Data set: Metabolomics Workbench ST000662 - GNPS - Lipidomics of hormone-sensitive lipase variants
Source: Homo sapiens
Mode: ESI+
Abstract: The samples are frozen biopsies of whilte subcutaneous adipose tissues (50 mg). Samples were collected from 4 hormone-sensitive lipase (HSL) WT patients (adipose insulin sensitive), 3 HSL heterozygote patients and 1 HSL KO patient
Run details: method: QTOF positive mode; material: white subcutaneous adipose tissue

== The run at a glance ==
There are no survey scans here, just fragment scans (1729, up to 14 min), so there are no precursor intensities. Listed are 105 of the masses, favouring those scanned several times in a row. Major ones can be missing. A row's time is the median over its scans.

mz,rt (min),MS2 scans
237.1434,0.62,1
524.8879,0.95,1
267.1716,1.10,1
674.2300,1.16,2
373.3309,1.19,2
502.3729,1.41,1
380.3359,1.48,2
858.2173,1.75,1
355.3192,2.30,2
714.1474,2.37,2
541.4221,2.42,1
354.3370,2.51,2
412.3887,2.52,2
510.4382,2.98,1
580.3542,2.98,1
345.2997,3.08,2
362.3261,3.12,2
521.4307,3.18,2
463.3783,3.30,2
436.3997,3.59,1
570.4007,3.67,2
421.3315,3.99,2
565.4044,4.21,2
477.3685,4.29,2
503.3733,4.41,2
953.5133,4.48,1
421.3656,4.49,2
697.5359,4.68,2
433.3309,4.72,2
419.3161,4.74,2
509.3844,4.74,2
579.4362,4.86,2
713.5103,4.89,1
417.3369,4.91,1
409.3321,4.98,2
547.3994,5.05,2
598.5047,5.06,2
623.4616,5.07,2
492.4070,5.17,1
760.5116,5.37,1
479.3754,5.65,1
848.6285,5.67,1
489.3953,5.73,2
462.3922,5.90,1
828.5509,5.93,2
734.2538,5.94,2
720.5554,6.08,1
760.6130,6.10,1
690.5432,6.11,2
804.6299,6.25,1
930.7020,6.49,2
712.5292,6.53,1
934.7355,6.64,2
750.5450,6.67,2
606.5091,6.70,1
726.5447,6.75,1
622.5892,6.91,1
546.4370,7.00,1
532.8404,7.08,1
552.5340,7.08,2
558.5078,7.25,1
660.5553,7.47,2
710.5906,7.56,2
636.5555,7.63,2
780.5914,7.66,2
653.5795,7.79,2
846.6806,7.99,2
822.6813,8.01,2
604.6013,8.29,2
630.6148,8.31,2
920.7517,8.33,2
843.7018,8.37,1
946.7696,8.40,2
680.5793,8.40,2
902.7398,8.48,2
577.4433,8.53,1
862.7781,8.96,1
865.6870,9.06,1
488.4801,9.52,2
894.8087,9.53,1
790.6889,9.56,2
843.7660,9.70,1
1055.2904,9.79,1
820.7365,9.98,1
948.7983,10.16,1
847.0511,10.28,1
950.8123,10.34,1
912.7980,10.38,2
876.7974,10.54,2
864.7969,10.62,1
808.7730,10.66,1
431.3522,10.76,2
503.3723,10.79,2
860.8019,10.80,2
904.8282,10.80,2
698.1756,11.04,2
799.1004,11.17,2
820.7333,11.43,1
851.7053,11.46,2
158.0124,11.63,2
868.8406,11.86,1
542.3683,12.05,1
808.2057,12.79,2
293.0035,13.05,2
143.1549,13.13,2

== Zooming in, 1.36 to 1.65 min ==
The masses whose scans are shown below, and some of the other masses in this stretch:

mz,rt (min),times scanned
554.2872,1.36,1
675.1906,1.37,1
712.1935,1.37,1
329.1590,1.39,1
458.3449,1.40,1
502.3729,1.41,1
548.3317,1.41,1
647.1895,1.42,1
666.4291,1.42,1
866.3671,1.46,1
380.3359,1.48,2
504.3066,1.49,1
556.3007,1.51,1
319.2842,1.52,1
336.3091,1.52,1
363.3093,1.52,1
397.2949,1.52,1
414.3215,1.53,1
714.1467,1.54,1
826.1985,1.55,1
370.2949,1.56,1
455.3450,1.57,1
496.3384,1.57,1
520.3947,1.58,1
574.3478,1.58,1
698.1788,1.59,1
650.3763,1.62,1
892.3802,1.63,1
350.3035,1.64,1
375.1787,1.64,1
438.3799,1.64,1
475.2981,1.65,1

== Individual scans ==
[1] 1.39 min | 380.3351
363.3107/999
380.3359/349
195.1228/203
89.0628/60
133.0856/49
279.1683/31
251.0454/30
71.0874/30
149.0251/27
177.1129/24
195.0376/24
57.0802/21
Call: [M+NH4]+ of C20H42O5; probably 3,6,9,12-Tetraoxatetracosan-1-ol, CCCCCCCCCCCCOCCOCCOCCOCCO or a near isomer. Estimated probability 0.74. Class: Organooxygen compounds.
Peak formulas, by exact mass: 195.1228 C8H19O5+ | 363.3107 C20H43O5+ (loss of NH3) | 380.3359 C20H46NO5+ precursor

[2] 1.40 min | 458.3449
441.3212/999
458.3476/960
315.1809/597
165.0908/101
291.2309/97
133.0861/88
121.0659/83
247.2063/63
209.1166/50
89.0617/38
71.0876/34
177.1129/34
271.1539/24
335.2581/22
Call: Likely formula C25H44O6 ([M+NH4]+, ion C25H48NO6+). Estimated probability 0.99. Class: Benzene and substituted derivatives.
Peak formulas, by exact mass: 121.0659 C8H9O+ | 165.0908 C10H13O2+ | 209.1166 C12H17O3+ | 247.2063 C17H27O+ | 315.1809 C16H27O6+ | 441.3212 C25H45O6+ (loss of NH3) | 458.3476 C25H48NO6+ precursor
Possible structures for C25H44O6 [M+NH4]+ (probability): CCCCCCC(C)(C)c1ccc(OCCOCCOCCOCCOCCO)cc1: 0.50 | CCCCCCCCCc1ccc(OCCOCCOCCOCCOCCO)cc1: 0.06 | CCC(C)CCC(CC)c1ccc(OCCOCCOCCOCCOCCO)cc1: 0.04 | CCCCCC(C)(CC)c1ccc(OCCOCCOCCOCCOCCO)cc1: 0.04 | other: 0.36

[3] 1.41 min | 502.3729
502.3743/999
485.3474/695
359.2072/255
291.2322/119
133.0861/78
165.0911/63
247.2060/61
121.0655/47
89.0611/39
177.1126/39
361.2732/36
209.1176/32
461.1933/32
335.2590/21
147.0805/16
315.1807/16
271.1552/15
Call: Likely formula C27H48O7 ([M+NH4]+, ion C27H52NO7+). Estimated probability 0.90. Class: Benzene and substituted derivatives.
Peak formulas, by exact mass: 121.0655 C8H9O+ | 165.0911 C10H13O2+ | 209.1176 C12H17O3+ | 247.2060 C17H27O+ | 359.2072 C18H31O7+ | 485.3474 C27H49O7+ (loss of NH3) | 502.3743 C27H52NO7+ precursor
Possible structures for C27H48O7 [M+NH4]+ (probability): CCCCCCC(C)(C)c1ccc(OCCOCCOCCOCCOCCOCCO)cc1: 0.13 | CCCCCCCCCc1ccc(OCCOCCOCCOCCOCCOCCO)cc1: 0.12 | other: 0.75

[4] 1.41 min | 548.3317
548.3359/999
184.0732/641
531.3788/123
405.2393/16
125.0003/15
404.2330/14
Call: Best ion formula, uncertain: C27H51NO8P+. Estimated probability 0.82.
Peak formulas, by exact mass: 184.0732 C5H15NO4P+ | 548.3359 C27H51NO8P+ precursor

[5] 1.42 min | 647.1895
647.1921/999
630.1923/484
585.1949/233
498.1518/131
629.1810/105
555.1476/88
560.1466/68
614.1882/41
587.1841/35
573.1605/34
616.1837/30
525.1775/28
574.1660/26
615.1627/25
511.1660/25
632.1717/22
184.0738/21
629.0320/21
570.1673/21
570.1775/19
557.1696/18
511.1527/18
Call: Formula only (level 4): C25H29F3N6O11, [M+H]+.
Peak formulas, by exact mass: 574.1660 C24H27F3N3O10+ (loss of CH3N3O) | 614.1882 C25H30F2N5O11+ (loss of FN) | 615.1627 C24H26F3N6O10+ (loss of CH4O) | 629.1810 C25H28F3N6O10+ (loss of H2O) | 630.1923 C25H29F3N6O10+• | 647.1921 C25H30F3N6O11+ precursor

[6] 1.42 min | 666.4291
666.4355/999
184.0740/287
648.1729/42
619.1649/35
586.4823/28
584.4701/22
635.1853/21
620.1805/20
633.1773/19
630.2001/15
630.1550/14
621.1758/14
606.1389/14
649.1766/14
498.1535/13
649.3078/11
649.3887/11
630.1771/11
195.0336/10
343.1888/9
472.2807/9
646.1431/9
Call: Likely formula C33H64NO10P ([M+H]+, ion C33H65NO10P+). This scan alone may not settle the call. Estimated probability 0.73.
Peak formulas, by exact mass: 184.0740 C5H15NO4P+ | 666.4355 C33H65NO10P+ precursor

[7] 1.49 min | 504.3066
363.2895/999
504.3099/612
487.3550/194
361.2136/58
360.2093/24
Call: lysophosphatidylethanolamine; LPE 20:3; C25H46NO7P; [M+H]+.
Peak formulas, by exact mass: 361.2136 C18H34O5P+ | 363.2895 C23H39O3+ | 504.3099 C25H47NO7P+ precursor

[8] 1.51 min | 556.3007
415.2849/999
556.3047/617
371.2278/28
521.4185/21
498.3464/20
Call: Best ion formula, uncertain: C28H47NO8P+. Estimated probability 0.75. Class: Glycerophospholipids.
Peak formulas, by exact mass: 415.2849 C26H39O4+ | 556.3047 C28H47NO8P+ precursor

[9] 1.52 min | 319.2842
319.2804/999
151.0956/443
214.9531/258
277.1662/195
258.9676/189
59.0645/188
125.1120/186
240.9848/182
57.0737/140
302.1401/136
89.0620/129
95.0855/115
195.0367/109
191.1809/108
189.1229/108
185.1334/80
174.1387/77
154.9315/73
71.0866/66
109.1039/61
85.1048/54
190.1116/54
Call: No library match. Formula: undetermined. By mass alone: 95.0855 C7H11+, 71.0866 C5H11+.

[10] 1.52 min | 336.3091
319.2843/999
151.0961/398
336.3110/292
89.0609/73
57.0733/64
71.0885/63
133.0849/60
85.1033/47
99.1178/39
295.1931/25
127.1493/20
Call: [M+NH4]+ of C18H38O4; a weak lead is Triethylene Glycol Monododecyl Ether, CCCCCCCCCCCCOCCOCCOCCO or something close to it. Estimated probability 0.65. Class: Organooxygen compounds.
Peak formulas, by exact mass: 151.0961 C6H15O4+ | 319.2843 C18H39O4+ (loss of NH3) | 336.3110 C18H42NO4+ precursor

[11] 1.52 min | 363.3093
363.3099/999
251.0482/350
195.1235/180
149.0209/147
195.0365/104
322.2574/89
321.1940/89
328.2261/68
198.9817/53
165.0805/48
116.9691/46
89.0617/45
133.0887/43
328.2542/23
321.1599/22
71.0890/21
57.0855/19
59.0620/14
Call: Elutes with scan 1, and together they fit one molecule, C20H42O5, as [M+NH4]+ there and [M+H]+ here. The ion is then C20H43O5+.

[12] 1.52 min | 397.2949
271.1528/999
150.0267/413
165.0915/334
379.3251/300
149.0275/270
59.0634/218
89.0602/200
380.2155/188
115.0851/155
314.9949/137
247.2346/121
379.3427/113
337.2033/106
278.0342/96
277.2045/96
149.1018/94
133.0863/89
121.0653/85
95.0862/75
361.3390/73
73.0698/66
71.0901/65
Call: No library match. Formula: undetermined. By mass alone: 95.0862 C7H11+, 89.0602 C4H9O2+. Possible markers: 89.0602 (polyethylene glycol unit).

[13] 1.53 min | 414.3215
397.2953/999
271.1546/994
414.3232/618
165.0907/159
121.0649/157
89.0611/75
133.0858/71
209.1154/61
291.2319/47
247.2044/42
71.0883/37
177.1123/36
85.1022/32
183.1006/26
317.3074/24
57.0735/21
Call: Likely formula C23H40O5 ([M+NH4]+, ion C23H44NO5+). Estimated probability 0.95.
Peak formulas, by exact mass: 121.0649 C8H9O+ | 165.0907 C10H13O2+ | 271.1546 C14H23O5+ | 397.2953 C23H41O5+ (loss of NH3) | 414.3232 C23H44NO5+ precursor

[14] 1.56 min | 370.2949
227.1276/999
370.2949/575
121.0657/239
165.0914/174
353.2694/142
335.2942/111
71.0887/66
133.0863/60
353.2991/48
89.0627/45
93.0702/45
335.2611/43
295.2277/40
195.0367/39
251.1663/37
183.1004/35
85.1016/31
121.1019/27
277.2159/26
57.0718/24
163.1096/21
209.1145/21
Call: [M+NH4]+ of C21H36O4; a weak lead is CCCCCCC(C)(C)c1ccc(OCCOCCOCCO)cc1 or something close to it. Estimated probability 0.51.
Peak formulas, by exact mass: 93.0702 C7H9+ | 121.0657 C8H9O+ | 165.0914 C10H13O2+ | 227.1276 C12H19O4+ | 295.2277 C18H31O3+ (loss of C3H9NO) | 353.2694 C21H37O4+ (loss of NH3) | 370.2949 C21H40NO4+ precursor
Possible structures for C21H36O4 [M+NH4]+ (probability): CCCCCCC(C)(C)c1ccc(OCCOCCOCCO)cc1: 0.43 | 2-[2-[2-(4-nonylphenoxy)ethoxy]ethoxy]ethanol, CCCCCCCCCc1ccc(OCCOCCOCCO)cc1: 0.03 | other: 0.54

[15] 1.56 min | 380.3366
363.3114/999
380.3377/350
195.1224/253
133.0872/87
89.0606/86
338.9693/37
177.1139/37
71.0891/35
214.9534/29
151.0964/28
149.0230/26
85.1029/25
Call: [M+NH4]+ of C20H42O5; probably 3,6,9,12-Tetraoxatetracosan-1-ol, CCCCCCCCCCCCOCCOCCOCCOCCO or a near isomer. Estimated probability 0.74. Class: Organooxygen compounds.
Peak formulas, by exact mass: 195.1224 C8H19O5+ | 363.3114 C20H43O5+ (loss of NH3) | 380.3377 C20H46NO5+ precursor

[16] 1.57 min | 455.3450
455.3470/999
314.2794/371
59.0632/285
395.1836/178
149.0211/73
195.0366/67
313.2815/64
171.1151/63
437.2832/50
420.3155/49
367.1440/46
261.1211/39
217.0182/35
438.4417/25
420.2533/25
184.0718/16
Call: Best ion formula, uncertain: C25H47N2O5+. Another ion of the same compound would help confirm this.

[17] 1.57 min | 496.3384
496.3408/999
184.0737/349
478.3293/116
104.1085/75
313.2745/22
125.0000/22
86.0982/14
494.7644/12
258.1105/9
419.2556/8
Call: [M+H]+ of LPC 16:0, C24H50NO7P (rule-based lipid annotation). Branching and the place of the chain on the backbone are not determined.
Peak formulas, by exact mass: 125.0000 C2H6O4P+ | 184.0737 C5H15NO4P+ | 313.2745 C19H37O3+ | 478.3293 C24H49NO6P+ (loss of H2O) | 496.3408 C24H51NO7P+ precursor

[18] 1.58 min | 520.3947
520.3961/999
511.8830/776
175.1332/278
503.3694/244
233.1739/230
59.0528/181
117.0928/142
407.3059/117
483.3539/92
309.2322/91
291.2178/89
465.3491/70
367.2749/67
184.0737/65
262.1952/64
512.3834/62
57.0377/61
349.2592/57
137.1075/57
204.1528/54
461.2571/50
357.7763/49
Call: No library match. Formula: undetermined. Neutral losses: NH3 to 503.3694. By mass alone: 137.1075 C8H13N2+.

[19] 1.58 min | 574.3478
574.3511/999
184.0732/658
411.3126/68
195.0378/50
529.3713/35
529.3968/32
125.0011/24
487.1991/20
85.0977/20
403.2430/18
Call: Best ion formula, uncertain: C29H53NO8P+.
Peak formulas, by exact mass: 184.0732 C5H15NO4P+ | 411.3126 C24H43O5+ | 574.3511 C29H53NO8P+ precursor

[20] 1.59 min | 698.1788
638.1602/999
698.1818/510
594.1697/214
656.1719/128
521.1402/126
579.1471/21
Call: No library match. Formula: undetermined. Neutral losses: C2H2O to 656.1719, C2H4O2 to 638.1602.

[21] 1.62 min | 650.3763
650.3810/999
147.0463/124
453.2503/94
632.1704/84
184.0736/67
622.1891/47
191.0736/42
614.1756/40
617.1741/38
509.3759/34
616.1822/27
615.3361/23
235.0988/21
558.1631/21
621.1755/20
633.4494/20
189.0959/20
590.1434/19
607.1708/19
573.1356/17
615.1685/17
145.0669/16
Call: Level 4: C35H57NO8P+.
Peak formulas, by exact mass: 184.0736 C5H15NO4P+ | 191.0736 C14H9N+• | 509.3759 C30H54O4P+ | 650.3810 C35H57NO8P+ precursor

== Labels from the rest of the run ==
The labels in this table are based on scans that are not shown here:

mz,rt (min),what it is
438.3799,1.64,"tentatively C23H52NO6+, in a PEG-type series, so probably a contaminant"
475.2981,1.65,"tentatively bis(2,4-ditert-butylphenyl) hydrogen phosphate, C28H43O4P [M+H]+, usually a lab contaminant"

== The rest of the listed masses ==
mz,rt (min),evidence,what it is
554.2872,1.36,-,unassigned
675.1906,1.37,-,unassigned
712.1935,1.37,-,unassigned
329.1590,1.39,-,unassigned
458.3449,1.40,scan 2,"probably C25H44O6 [M+NH4]+, in a PEG-type series, so probably a contaminant"
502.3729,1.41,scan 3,"probably C27H48O7 [M+NH4]+, in a PEG-type series, so probably a contaminant"
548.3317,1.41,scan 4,tentatively C27H51NO8P+
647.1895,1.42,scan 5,probably C25H29F3N6O11 [M+H]+
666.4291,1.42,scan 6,probably C33H64NO10P [M+H]+
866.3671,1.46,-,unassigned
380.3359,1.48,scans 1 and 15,"likely 3,6,9,12-Tetraoxatetracosan-1-ol or an isomer, C20H42O5 [M+NH4]+, usually a lab contaminant"
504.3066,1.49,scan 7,"LPE 20:3, C25H46NO7P [M+H]+"
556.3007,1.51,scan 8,tentatively C28H47NO8P+
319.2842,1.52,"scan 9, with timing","probably [M+H]+ of the molecule that gives 336.3091 (tentatively Triethylene Glycol Monododecyl Ether or an isomer), usually a lab contaminant"
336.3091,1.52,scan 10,"tentatively Triethylene Glycol Monododecyl Ether or an isomer, C18H38O4 [M+NH4]+, usually a lab contaminant"
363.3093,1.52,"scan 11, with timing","probably [M+H]+ of the molecule that gives 380.3359 (likely 3,6,9,12-Tetraoxatetracosan-1-ol or an isomer), usually a lab contaminant"
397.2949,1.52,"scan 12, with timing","probably [M+H]+ of the molecule that gives 414.3215 (C23H40O5), in a PEG-type series, so probably a contaminant"
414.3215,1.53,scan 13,"probably C23H40O5 [M+NH4]+, in a PEG-type series, so probably a contaminant"
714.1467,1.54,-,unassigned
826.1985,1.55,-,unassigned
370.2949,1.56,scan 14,"tentatively CCCCCCC(C)(C)c1ccc(OCCOCCOCCO)cc1 or an isomer, C21H36O4 [M+NH4]+, usually a lab contaminant"
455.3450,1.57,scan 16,tentatively C25H47N2O5+
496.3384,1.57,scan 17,"LPC 16:0, C24H50NO7P [M+H]+"
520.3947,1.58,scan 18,unassigned
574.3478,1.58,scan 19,tentatively C29H53NO8P+
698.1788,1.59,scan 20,unassigned
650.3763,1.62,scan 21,C35H57NO8P+
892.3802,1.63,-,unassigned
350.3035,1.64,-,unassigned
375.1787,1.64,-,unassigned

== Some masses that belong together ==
- At 1.48 min, 2 masses probably come from one molecule, likely 3,6,9,12-Tetraoxatetracosan-1-ol or an isomer (C20H42O5), usually a lab contaminant: 380.3359 [M+NH4]+ and 363.3093 [M+H]+.
- At 1.52 min, 2 masses probably come from one molecule, tentatively Triethylene Glycol Monododecyl Ether or an isomer (C18H38O4), usually a lab contaminant: 336.3091 [M+NH4]+ and 319.2842 [M+H]+.
- At 1.53 min, 2 masses probably come from one molecule, C23H40O5, in a PEG-type series, so probably a contaminant: 414.3215 [M+NH4]+ and 397.2949 [M+H]+.